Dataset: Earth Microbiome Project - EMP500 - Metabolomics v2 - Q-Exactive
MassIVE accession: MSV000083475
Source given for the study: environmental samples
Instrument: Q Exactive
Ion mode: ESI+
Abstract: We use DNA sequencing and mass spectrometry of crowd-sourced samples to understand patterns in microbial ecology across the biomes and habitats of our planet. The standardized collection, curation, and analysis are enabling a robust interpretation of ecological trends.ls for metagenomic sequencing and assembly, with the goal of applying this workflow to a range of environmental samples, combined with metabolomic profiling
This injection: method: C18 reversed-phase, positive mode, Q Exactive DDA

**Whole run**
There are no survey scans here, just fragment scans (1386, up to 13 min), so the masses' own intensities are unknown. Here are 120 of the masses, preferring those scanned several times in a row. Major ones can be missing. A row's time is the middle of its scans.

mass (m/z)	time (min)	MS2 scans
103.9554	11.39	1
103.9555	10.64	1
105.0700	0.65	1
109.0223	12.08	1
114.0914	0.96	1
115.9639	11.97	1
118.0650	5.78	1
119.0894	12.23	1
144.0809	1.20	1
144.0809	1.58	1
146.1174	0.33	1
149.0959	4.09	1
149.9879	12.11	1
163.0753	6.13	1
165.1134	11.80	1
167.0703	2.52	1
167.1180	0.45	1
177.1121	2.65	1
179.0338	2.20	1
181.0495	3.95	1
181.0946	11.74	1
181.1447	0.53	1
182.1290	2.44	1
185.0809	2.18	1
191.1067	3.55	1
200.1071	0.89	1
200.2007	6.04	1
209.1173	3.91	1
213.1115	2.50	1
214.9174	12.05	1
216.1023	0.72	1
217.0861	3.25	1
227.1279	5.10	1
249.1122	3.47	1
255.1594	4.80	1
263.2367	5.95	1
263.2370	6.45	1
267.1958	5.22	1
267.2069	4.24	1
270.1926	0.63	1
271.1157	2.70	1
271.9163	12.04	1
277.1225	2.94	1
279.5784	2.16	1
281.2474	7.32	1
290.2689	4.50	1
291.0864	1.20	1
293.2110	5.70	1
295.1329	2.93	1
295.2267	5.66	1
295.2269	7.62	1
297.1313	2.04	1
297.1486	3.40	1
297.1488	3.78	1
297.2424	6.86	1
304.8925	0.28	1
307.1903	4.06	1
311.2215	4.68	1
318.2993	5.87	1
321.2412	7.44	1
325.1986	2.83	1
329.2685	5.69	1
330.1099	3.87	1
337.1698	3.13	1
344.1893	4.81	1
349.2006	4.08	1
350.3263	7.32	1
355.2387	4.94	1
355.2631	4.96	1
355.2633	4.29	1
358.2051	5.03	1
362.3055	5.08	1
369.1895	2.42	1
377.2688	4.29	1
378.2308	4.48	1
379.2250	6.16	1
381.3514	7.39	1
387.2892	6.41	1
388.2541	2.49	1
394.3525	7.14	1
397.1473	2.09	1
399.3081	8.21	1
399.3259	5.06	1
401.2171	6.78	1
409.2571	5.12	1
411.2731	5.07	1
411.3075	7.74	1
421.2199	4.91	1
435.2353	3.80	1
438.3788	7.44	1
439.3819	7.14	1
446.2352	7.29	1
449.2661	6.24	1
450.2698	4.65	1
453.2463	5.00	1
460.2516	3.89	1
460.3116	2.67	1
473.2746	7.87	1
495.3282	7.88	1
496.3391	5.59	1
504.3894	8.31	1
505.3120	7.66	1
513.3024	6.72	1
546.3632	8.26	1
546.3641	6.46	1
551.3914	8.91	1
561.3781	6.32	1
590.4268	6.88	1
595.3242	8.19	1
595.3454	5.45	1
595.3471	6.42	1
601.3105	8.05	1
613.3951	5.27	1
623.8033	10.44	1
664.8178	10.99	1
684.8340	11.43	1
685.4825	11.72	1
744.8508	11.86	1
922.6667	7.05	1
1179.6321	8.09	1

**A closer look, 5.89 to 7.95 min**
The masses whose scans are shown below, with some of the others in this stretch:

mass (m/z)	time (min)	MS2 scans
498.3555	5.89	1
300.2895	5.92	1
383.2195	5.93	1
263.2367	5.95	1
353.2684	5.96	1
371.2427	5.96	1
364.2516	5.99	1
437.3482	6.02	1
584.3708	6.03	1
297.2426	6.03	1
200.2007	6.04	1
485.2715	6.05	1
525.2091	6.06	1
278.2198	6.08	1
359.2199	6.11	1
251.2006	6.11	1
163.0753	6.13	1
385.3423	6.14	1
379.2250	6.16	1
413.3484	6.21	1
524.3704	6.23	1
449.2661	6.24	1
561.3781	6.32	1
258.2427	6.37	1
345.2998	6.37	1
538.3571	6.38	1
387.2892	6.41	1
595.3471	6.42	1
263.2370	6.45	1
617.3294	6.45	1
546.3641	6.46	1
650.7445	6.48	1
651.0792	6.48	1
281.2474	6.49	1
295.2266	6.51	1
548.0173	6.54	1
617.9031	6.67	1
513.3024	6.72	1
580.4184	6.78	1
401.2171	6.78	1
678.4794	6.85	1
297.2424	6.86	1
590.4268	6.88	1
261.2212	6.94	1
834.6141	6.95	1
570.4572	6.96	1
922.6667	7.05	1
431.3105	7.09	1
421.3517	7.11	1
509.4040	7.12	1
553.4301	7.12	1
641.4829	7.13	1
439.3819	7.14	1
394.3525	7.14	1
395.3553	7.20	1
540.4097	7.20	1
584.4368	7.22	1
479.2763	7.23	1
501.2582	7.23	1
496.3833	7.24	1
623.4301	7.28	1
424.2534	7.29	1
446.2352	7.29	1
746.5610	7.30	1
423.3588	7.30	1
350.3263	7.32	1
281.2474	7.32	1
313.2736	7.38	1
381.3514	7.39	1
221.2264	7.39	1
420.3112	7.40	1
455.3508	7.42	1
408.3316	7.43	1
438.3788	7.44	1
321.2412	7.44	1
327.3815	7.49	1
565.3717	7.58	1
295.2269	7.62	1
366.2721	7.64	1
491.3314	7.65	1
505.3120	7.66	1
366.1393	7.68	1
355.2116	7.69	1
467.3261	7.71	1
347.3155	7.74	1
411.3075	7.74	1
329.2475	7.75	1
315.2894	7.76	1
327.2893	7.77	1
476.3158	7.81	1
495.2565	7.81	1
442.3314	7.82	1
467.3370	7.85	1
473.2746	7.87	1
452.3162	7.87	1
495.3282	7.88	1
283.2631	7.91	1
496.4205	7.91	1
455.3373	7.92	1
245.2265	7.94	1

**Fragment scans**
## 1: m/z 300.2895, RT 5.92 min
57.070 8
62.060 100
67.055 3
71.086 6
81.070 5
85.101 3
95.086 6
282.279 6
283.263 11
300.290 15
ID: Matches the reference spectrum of Palmitoylethanolamide. Formula C18H37NO2, ion [M+H]+, structure CCCCCCCCCCCCCCCC(=O)NCCO. Shorthand NAE 16:0. Chain isomers are possible.
Annotated peaks:
  300.290 C18H38NO2+ (precursor)
  283.263 C18H35O2+ (loss of NH3)
  282.279 C18H36NO+ (loss of H2O)
  95.086 C7H11+
  85.101 C6H13+
  81.070 C6H9+
  71.086 C5H11+
  67.055 C5H7+
  62.060 C2H8NO+
  57.070 C4H9+

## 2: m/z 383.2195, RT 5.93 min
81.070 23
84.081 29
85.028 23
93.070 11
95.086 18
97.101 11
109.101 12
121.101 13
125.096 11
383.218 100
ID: Low-mass fragments fit 125.096 C8H13O+, 121.101 C9H13+, 109.101 C8H13+, 97.101 C7H13+, 95.086 C7H11+, 93.070 C7H9+, 85.028 C4H5O2+, 84.081 C5H10N+, 81.070 C6H9+. Possible markers: 84.081 (lysine or pipecolate immonium).

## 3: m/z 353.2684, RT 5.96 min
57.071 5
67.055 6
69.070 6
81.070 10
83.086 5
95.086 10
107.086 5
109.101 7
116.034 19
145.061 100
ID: Best ion formula, uncertain: C21H37O4+. Some main peaks are unassigned, so the spectrum may be mixed.

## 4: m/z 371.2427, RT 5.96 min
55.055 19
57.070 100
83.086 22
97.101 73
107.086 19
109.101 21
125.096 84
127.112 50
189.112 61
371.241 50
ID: Best ion formula, uncertain: C20H35O6+. (p = 0.88).
Annotated peaks:
  371.241 C20H35O6+ (precursor)
  189.112 C9H17O4+
  127.112 C8H15O+
  125.096 C8H13O+
  109.101 C8H13+
  107.086 C8H11+
  97.101 C7H13+
  83.086 C6H11+
  57.070 C4H9+
  55.055 C4H7+

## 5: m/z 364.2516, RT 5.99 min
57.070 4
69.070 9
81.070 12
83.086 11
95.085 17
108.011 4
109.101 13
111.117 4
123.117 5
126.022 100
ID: Putatively Tau-C16:0 (C18H37NO4S, [M+H]+): CCCCCCCCCCCCCCCC(=O)NCCS(=O)(=O)O Branching and double-bond position are not determined by this spectrum.
Annotated peaks:
  126.022 C2H8NO3S+
  123.117 C9H15+
  109.101 C8H13+
  108.011 C2H6NO2S+
  95.085 C7H11+
  83.086 C6H11+
  81.070 C6H9+
  69.070 C5H9+
  57.070 C4H9+

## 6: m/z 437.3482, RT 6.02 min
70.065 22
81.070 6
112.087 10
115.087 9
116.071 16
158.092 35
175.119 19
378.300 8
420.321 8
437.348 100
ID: C24H45N4O3+; most likely C24H44N4O3 as [M+H]+. No structure assigned. (p = 0.99).
Annotated peaks:
  437.348 C24H45N4O3+ (precursor)
  420.321 C24H42N3O3+ (loss of NH3)
  378.300 C23H40NO3+ (loss of CH5N3)
  175.119 C6H15N4O2+
  158.092 C6H12N3O2+
  116.071 C5H10NO2+
  115.087 C5H11N2O+
  112.087 C5H10N3+
  81.070 C6H9+
  70.065 C4H8N+

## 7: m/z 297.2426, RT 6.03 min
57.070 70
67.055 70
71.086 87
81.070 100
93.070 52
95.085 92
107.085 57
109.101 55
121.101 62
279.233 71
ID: Level 2: 8-hydroxy-8-(3-octyloxiran-2-yl)octanoic acid | C18H34O4 | [M+H-H2O]+ | CCCCCCCCC1OC1C(O)CCCCCCC(=O)O Lipid shorthand: FA 18:1;O2.
Annotated peaks:
  279.233 C18H31O2+ (loss of H2O)
  121.101 C9H13+
  109.101 C8H13+
  107.085 C8H11+
  95.085 C7H11+
  93.070 C7H9+
  81.070 C6H9+
  71.086 C5H11+
  67.055 C5H7+
  57.070 C4H9+

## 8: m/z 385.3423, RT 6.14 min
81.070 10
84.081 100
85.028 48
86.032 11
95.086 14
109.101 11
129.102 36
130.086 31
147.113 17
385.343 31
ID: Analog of Lys-C13:0 (CCCCCCCCCCCCC(=O)NC(CCCCN)C(=O)O); mass difference +42.0470, +C3H6. So [M+H]+ of C22H44N2O3. The formula is firmer than the structure.
Annotated peaks:
  385.343 C22H45N2O3+ (precursor)
  147.113 C6H15N2O2+
  130.086 C6H12NO2+
  129.102 C6H13N2O+
  109.101 C8H13+
  95.086 C7H11+
  85.028 C4H5O2+
  84.081 C5H10N+
  81.070 C6H9+

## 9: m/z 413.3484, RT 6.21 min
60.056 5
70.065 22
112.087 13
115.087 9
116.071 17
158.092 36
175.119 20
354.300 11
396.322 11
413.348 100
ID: [M+H]+ of C16:0 N-Acyl Arginine (C22H44N4O3); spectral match. CCCCCCCCCCCCCCCC(=O)NC(CCCNC(=N)N)C(=O)O Chain isomers are possible.
Annotated peaks:
  413.348 C22H45N4O3+ (precursor)
  396.322 C22H42N3O3+ (loss of NH3)
  354.300 C21H40NO3+ (loss of CH5N3)
  175.119 C6H15N4O2+
  158.092 C6H12N3O2+
  116.071 C5H10NO2+
  115.087 C5H11N2O+
  112.087 C5H10N3+
  70.065 C4H8N+

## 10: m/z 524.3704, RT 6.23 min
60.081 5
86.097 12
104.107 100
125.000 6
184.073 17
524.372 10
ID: Ion formula C26H55NO7P+; adduct and structure open. (p = 1.00).
Annotated peaks:
  524.372 C26H55NO7P+ (precursor)
  184.073 C5H15NO4P+
  125.000 C2H6O4P+
  104.107 C5H14NO+
  86.097 C5H12N+
  60.081 C3H10N+

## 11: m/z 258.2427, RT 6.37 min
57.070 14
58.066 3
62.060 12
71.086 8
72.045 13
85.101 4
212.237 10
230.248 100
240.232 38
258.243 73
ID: C15H32NO2+; most likely C15H31NO2 as [M+H]+. No structure assigned. (p = 0.93). Class: Carboxylic acids and derivatives.
Chance of each structure for C15H31NO2 [M+H]+:
  CCCCCCCCCCCCN(C=O)CCO (in silico): 20%
  something else: 80%
Annotated peaks:
  258.243 C15H32NO2+ (precursor)
  240.232 C15H30NO+ (loss of H2O)
  230.248 C14H32NO+ (loss of CO)
  212.237 C14H30N+ (loss of CH2O2)
  72.045 C3H6NO+
  71.086 C5H11+
  62.060 C2H8NO+
  57.070 C4H9+

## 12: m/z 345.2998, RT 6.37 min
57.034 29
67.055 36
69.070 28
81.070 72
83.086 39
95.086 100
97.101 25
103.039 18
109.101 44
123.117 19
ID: C20H41O4+; most likely C20H40O4 as [M+H]+. No structure assigned. (p = 0.96).
Chance of each structure for C20H40O4 [M+H]+:
  3-[(Z)-2-methoxyhexadec-4-enoxy]propane-1,2-diol, CCCCCCCCCCCC=CCC(COCC(O)CO)OC: 24%
  something else: 76%
Annotated peaks:
  123.117 C9H15+
  109.101 C8H13+
  103.039 C4H7O3+
  97.101 C7H13+
  95.086 C7H11+
  83.086 C6H11+
  81.070 C6H9+
  69.070 C5H9+
  67.055 C5H7+
  57.034 C3H5O+

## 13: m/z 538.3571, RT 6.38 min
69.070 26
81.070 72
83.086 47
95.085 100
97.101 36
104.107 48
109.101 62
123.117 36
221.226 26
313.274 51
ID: Best ion formula, uncertain: C26H52NO10+. Another ion of the same compound would help confirm this. (p = 0.52).
Annotated peaks:
  313.274 C19H37O3+
  221.226 C16H29+
  123.117 C9H15+
  109.101 C8H13+
  97.101 C7H13+
  95.085 C7H11+
  83.086 C6H11+
  81.070 C6H9+
  69.070 C5H9+

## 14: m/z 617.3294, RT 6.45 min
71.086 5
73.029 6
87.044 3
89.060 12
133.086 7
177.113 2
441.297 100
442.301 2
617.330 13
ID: Best ion formula, uncertain: C32H50NaO10+. (p = 0.56).
Annotated peaks:
  617.330 C32H50NaO10+ (precursor)
  441.297 C26H42NaO4+
  133.086 C6H13O3+
  89.060 C4H9O2+
  73.029 C3H5O2+
  71.086 C5H11+

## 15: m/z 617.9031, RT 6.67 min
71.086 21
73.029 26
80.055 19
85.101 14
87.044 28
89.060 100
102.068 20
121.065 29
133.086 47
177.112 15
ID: Low-mass fragments fit 133.086 C6H13O3+, 121.065 C8H9O+, 89.060 C4H9O2+, 87.044 C4H7O2+, 85.101 C6H13+, 73.029 C3H5O2+, 71.086 C5H11+. Possible markers: 133.086 (polyethylene glycol unit), 89.060 (polyethylene glycol unit).

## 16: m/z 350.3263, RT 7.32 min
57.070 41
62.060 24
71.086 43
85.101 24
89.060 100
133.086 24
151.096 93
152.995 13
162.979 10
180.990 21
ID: Ion formula C19H44NO4+; adduct and structure open. (p = 1.00).
Annotated peaks:
  151.096 C6H15O4+
  85.101 C6H13+
  71.086 C5H11+
  57.070 C4H9+

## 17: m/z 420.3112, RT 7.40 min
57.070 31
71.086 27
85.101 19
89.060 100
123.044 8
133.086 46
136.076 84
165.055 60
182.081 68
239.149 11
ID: Likely Tyr-C16:0, CCCCCCCCCCCCCCCC(=O)NC(Cc1ccc(O)cc1)C(=O)O or a close isomer (C25H41NO4, [M+H]+). (p = 0.89).
Chance of each structure for C25H41NO4 [M+H]+:
  Tyr-C16:0, CCCCCCCCCCCCCCCC(=O)NC(Cc1ccc(O)cc1)C(=O)O: 24%
  something else: 76%
Annotated peaks:
  182.081 C9H12NO3+
  165.055 C9H9O3+
  136.076 C8H10NO+
  123.044 C7H7O2+
  85.101 C6H13+
  71.086 C5H11+
  57.070 C4H9+

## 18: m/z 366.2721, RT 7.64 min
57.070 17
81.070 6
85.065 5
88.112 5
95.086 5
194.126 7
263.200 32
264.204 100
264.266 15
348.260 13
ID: Best ion formula, uncertain: C22H37O4+. What was isolated is the M+1 isotope of that ion.

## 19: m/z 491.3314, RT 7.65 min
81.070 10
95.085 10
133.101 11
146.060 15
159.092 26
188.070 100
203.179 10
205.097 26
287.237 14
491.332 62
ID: Low-mass fragments fit 159.092 C10H11N2+, 133.101 C10H13+, 95.085 C7H11+, 81.070 C6H9+. Possible markers: 159.092 (tryptophan immonium).

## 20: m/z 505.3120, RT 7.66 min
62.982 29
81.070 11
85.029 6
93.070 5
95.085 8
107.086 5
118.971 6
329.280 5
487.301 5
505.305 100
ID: Losses from the precursor: H2O to 487.301, C6H8O6 to 329.280. Low-mass fragments fit 107.086 C8H11+, 95.085 C7H11+, 93.070 C7H9+, 85.029 C4H5O2+, 81.070 C6H9+.

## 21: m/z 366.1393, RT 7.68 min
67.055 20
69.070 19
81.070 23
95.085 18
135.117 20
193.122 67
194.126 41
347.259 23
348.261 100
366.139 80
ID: Low-mass fragments fit 135.117 C10H15+, 95.085 C7H11+, 81.070 C6H9+, 69.070 C5H9+, 67.055 C5H7+.

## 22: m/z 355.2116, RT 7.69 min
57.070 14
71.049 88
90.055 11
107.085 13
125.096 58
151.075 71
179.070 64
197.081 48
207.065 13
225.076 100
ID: C19H31O6+; most likely C19H30O6 as [M+H]+. No structure assigned. (p = 0.82).
Annotated peaks:
  225.076 C11H13O5+
  197.081 C10H13O4+
  179.070 C10H11O3+
  151.075 C9H11O2+
  125.096 C8H13O+
  107.085 C8H11+
  71.049 C4H7O+
  57.070 C4H9+

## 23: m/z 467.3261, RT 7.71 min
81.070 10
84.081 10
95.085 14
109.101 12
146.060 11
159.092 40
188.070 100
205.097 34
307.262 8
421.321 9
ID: C29H43N2O3+; most likely C29H42N2O3 as [M+H]+. No structure assigned. (p = 0.90).
Annotated peaks:
  421.321 C28H41N2O+ (loss of CH2O2)
  307.262 C20H35O2+
  205.097 C11H13N2O2+
  188.070 C11H10NO2+
  159.092 C10H11N2+
  146.060 C9H8NO+
  109.101 C8H13+
  95.085 C7H11+
  84.081 C5H10N+
  81.070 C6H9+

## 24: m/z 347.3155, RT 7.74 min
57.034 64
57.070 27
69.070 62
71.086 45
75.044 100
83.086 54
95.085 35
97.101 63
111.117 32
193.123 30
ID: C20H43O4+; most likely C20H42O4 as [M+H]+. No structure assigned. (p = 0.93).
Chance of each structure for C20H42O4 [M+H]+:
  3-(2-hydroxyheptadecoxy)propane-1,2-diol, CCCCCCCCCCCCCCCC(O)COCC(O)CO: 5%
  1-O-(2R-methoxy-hexadecyl)-glycerol, CCCCCCCCCCCCCCC(COCC(O)CO)OC: 5%
  something else: 90%
Annotated peaks:
  111.117 C8H15+
  97.101 C7H13+
  95.085 C7H11+
  83.086 C6H11+
  75.044 C3H7O2+
  71.086 C5H11+
  69.070 C5H9+
  57.070 C4H9+
  57.034 C3H5O+

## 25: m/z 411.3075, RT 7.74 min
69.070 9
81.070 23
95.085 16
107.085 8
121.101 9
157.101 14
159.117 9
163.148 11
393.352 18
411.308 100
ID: Low-mass fragments fit 163.148 C12H19+, 159.117 C12H15+, 157.101 C12H13+, 121.101 C9H13+, 107.085 C8H11+, 95.085 C7H11+, 81.070 C6H9+, 69.070 C5H9+.

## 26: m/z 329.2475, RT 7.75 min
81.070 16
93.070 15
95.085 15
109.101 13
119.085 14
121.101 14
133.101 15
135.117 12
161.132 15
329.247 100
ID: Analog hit: FA 20:4;O | [M+H-H2O]+ | delta +26.0157 | +C2H2. That gives C22H33O2+. Probably C2H2 more (two carbons and a double bond); the site is not known. The formula is firmer than the structure.
Annotated peaks:
  329.247 C22H33O2+ (precursor)
  161.132 C12H17+
  135.117 C10H15+
  133.101 C10H13+
  121.101 C9H13+
  119.085 C9H11+
  109.101 C8H13+
  95.085 C7H11+
  93.070 C7H9+
  81.070 C6H9+

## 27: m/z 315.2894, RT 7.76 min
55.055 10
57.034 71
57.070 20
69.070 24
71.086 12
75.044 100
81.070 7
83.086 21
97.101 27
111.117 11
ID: Probably MG O-16:1, C19H38O3, as [M+H]+. (p = 0.75).
Annotated peaks:
  111.117 C8H15+
  97.101 C7H13+
  83.086 C6H11+
  81.070 C6H9+
  75.044 C3H7O2+
  71.086 C5H11+
  69.070 C5H9+
  57.070 C4H9+
  57.034 C3H5O+
  55.055 C4H7+

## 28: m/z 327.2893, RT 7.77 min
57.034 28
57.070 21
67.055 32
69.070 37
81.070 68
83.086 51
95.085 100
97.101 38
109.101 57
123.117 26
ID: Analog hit: MG 18:1 | [M+H-H2O]+ | delta -12.0000 | -C. That gives C20H39O3+. The scaffold is a hypothesis.
Annotated peaks:
  123.117 C9H15+
  109.101 C8H13+
  97.101 C7H13+
  95.085 C7H11+
  83.086 C6H11+
  81.070 C6H9+
  69.070 C5H9+
  67.055 C5H7+
  57.070 C4H9+
  57.034 C3H5O+

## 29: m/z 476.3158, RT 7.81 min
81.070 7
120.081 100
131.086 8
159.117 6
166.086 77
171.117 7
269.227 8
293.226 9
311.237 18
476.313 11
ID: [M+H]+ of FA 22:6 amide of phenylalanine, C31H41NO3; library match, given at the level the spectrum supports. The chain is known only by its carbons and double bonds.
Annotated peaks:
  476.313 C31H42NO3+ (precursor)
  311.237 C22H31O+
  293.226 C22H29+
  171.117 C13H15+
  166.086 C9H12NO2+
  159.117 C12H15+
  131.086 C10H11+
  120.081 C8H10N+
  81.070 C6H9+

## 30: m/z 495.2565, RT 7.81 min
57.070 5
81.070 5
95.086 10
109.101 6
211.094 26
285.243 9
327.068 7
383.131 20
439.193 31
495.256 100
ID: C24H40NaO9+; most likely C24H40O9 as [M+Na]+. No structure assigned. Another ion of the same compound would help confirm this. (p = 0.77).
Annotated peaks:
  495.256 C24H40NaO9+ (precursor)
  439.193 C20H32NaO9+ (loss of C4H8)
  383.131 C16H24NaO9+
  327.068 C12H16NaO9+
  285.243 C17H33O3+
  211.094 C9H16NaO4+
  109.101 C8H13+
  95.086 C7H11+
  81.070 C6H9+
  57.070 C4H9+

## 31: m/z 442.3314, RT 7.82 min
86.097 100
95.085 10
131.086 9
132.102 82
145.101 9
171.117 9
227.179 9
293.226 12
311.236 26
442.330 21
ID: C28H44NO3+; most likely C28H43NO3 as [M+H]+. No structure assigned. (p = 0.93).
Annotated peaks:
  442.330 C28H44NO3+ (precursor)
  311.236 C22H31O+
  293.226 C22H29+
  227.179 C17H23+
  171.117 C13H15+
  145.101 C11H13+
  132.102 C6H14NO2+
  131.086 C10H11+
  95.085 C7H11+
  86.097 C5H12N+

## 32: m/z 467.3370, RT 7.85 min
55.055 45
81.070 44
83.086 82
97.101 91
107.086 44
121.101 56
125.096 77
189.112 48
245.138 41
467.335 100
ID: Best ion formula, uncertain: C27H47O6+.
Annotated peaks:
  467.335 C27H47O6+ (precursor)
  245.138 C12H21O5+
  189.112 C9H17O4+
  125.096 C8H13O+
  121.101 C9H13+
  107.086 C8H11+
  97.101 C7H13+
  83.086 C6H11+
  81.070 C6H9+
  55.055 C4H7+

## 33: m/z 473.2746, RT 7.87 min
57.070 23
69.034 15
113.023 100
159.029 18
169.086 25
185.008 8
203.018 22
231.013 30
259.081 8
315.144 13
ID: Elutes with scan 30, and together they fit one molecule, C24H40O9, as [M+Na]+ there and [M+H]+ here. So this ion is probably C24H41O9+.
Chance of each structure for C24H40O9 [M+H]+:
  tetrabutyl oxolane-2,3,4,5-tetracarboxylate, CCCCOC(=O)C1OC(C(=O)OCCCC)C(C(=O)OCCCC)C1C(=O)OCCCC: 15%
  tetrakis(2-methylpropyl) oxolane-2,3,4,5-tetracarboxylate, CC(C)COC(=O)C1OC(C(=O)OCC(C)C)C(C(=O)OCC(C)C)C1C(=O)OCC(C)C: 13%
  something else: 72%
Annotated peaks:
  315.144 C15H23O7+
  259.081 C11H15O7+
  231.013 C8H7O8+
  203.018 C7H7O7+
  185.008 C7H5O6+
  169.086 C9H13O3+
  159.029 C6H7O5+
  113.023 C5H5O3+
  69.034 C4H5O+
  57.070 C4H9+

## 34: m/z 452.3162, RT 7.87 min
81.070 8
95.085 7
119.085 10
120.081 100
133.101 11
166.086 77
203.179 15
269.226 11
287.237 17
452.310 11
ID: C29H42NO3+; most likely C29H41NO3 as [M+H]+. No structure assigned. (p = 0.98).
Annotated peaks:
  287.237 C20H31O+
  269.226 C20H29+
  203.179 C15H23+
  166.086 C9H12NO2+
  133.101 C10H13+
  120.081 C8H10N+
  119.085 C9H11+
  95.085 C7H11+
  81.070 C6H9+

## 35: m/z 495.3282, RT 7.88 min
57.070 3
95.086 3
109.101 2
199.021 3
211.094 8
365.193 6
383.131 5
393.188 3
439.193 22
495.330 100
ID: Best ion formula, uncertain: C26H48NaO7+. Another ion of the same compound would help confirm this.

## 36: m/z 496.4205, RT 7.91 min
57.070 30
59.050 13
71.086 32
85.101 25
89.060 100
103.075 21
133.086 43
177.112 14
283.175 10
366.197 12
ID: Tentatively 3,6,9,12,15,18-Hexaoxadotriacontan-1-ol, CCCCCCCCCCCCCCOCCOCCOCCOCCOCCOCCO or a related isomer (C26H54O7, [M+NH4]+). (p = 0.56). Class: Organooxygen compounds.
Annotated peaks:
  283.175 C12H27O7+
  103.075 C5H11O2+
  85.101 C6H13+
  71.086 C5H11+
  59.050 C3H7O+
  57.070 C4H9+

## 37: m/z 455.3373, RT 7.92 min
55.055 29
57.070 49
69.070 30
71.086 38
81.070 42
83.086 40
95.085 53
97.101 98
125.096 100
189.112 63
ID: Ranked ion formulas (unconfirmed): C26H47O6+, score 0.79. The first would be C26H46O6 as [M+H]+. If C26H47O6+: assigned ions: 189.112 C9H17O4+, 125.096 C8H13O+, 97.101 C7H13+, 95.085 C7H11+, 83.086 C6H11+, 81.070 C6H9+, 71.086 C5H11+, 69.070 C5H9+, 57.070 C4H9+, 55.055 C4H7+. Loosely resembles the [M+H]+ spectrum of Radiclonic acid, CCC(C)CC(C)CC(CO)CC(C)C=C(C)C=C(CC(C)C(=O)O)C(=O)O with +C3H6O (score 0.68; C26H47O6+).

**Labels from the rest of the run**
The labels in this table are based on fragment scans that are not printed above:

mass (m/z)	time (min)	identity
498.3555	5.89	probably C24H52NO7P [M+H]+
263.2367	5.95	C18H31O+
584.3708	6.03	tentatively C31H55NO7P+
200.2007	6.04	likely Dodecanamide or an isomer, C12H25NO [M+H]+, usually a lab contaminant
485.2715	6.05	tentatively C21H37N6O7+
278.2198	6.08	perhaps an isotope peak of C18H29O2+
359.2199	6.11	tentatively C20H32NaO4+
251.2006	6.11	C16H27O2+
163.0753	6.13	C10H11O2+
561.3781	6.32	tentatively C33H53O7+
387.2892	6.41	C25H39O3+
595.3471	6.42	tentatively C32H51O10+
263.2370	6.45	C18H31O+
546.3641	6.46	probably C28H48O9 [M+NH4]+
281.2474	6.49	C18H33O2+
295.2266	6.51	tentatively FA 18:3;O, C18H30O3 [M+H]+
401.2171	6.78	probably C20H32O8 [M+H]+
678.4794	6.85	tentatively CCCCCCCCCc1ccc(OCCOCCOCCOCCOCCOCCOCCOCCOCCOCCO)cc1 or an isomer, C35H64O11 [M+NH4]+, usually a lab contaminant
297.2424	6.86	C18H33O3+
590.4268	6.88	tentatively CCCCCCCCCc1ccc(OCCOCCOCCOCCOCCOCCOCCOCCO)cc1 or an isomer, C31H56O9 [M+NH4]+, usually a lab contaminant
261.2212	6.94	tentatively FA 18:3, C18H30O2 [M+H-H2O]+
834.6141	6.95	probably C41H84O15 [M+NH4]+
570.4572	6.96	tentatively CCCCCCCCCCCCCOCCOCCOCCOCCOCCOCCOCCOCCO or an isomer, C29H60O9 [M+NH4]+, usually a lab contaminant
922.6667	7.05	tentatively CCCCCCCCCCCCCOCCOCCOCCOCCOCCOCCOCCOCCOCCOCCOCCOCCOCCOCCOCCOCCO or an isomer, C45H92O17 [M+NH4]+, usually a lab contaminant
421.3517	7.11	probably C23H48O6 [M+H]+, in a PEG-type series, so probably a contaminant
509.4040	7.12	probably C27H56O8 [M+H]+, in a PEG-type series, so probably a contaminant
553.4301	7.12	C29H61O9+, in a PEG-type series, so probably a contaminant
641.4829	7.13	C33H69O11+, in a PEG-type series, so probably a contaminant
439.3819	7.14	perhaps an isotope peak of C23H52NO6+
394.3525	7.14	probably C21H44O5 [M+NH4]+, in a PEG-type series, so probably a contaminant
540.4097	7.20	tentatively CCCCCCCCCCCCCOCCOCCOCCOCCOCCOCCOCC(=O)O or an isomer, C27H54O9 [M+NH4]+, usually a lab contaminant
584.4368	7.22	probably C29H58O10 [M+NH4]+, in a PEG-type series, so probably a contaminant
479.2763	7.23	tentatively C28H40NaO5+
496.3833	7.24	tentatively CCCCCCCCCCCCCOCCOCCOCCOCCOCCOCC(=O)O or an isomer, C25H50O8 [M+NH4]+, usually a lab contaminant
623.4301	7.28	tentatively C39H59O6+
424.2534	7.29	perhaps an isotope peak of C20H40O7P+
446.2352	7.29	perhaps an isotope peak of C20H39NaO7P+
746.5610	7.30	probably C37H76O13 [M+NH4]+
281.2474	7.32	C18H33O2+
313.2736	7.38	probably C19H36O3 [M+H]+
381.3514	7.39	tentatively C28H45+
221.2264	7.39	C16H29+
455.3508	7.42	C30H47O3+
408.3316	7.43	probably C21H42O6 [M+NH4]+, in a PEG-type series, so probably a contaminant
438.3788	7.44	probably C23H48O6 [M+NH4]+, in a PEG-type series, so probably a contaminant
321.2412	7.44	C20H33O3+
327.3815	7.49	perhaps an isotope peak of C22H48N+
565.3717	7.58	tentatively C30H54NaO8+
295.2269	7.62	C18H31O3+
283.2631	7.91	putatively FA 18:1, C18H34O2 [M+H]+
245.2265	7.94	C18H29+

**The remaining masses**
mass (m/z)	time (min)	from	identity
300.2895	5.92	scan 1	putatively Palmitoylethanolamide or an isomer, C18H37NO2 [M+H]+
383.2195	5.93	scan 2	no label
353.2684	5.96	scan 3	tentatively C21H37O4+ (the spectrum may be mixed)
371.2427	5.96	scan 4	tentatively C20H35O6+
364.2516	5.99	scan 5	putatively Tau-C16:0 or an isomer, C18H37NO4S [M+H]+
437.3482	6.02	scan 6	probably C24H44N4O3 [M+H]+
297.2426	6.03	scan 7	putatively 8-hydroxy-8-(3-octyloxiran-2-yl)octanoic acid, C18H34O4 [M+H-H2O]+
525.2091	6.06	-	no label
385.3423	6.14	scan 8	probably C22H44N2O3 [M+H]+
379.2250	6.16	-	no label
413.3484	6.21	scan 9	putatively C16:0 N-Acyl Arginine or an isomer, C22H44N4O3 [M+H]+
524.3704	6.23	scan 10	C26H55NO7P+
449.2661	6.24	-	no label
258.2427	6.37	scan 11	probably C15H31NO2 [M+H]+
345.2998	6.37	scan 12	probably C20H40O4 [M+H]+
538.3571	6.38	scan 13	tentatively C26H52NO10+
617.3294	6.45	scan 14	tentatively C32H50NaO10+
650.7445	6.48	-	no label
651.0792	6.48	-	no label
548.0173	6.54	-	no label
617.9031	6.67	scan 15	no label
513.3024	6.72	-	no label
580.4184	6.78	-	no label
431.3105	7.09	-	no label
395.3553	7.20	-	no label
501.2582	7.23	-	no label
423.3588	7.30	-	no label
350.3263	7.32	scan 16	C19H44NO4+, in a PEG-type series, so probably a contaminant
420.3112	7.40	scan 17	likely Tyr-C16:0 or an isomer, C25H41NO4 [M+H]+
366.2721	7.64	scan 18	perhaps an isotope peak of C22H37O4+
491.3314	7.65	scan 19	no label
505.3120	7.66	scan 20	no label
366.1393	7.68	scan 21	no label
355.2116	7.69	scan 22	probably C19H30O6 [M+H]+
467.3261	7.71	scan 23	probably C29H42N2O3 [M+H]+
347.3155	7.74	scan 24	probably C20H42O4 [M+H]+
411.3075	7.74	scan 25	no label
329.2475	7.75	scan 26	C22H33O2+
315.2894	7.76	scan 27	likely MG O-16:1, C19H38O3 [M+H]+
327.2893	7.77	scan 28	C20H39O3+
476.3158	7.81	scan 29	putatively FA 22:6 amide of phenylalanine, C31H41NO3 [M+H]+
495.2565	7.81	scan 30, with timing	probably [M+Na]+ of the molecule that gives 473.2746 (C24H40O9)
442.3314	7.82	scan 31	probably C28H43NO3 [M+H]+
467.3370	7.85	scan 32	tentatively C27H47O6+
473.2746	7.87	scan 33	probably C24H40O9 [M+H]+
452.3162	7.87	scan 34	probably C29H41NO3 [M+H]+
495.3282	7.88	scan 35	tentatively C26H48NaO7+
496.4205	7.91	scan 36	tentatively 3,6,9,12,15,18-Hexaoxadotriacontan-1-ol or an isomer, C26H54O7 [M+NH4]+, usually a lab contaminant
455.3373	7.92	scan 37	no label

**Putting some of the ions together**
- At 7.87 min, 2 masses probably come from one molecule, C24H40O9: 473.2746 [M+H]+ and 495.2565 [M+Na]+.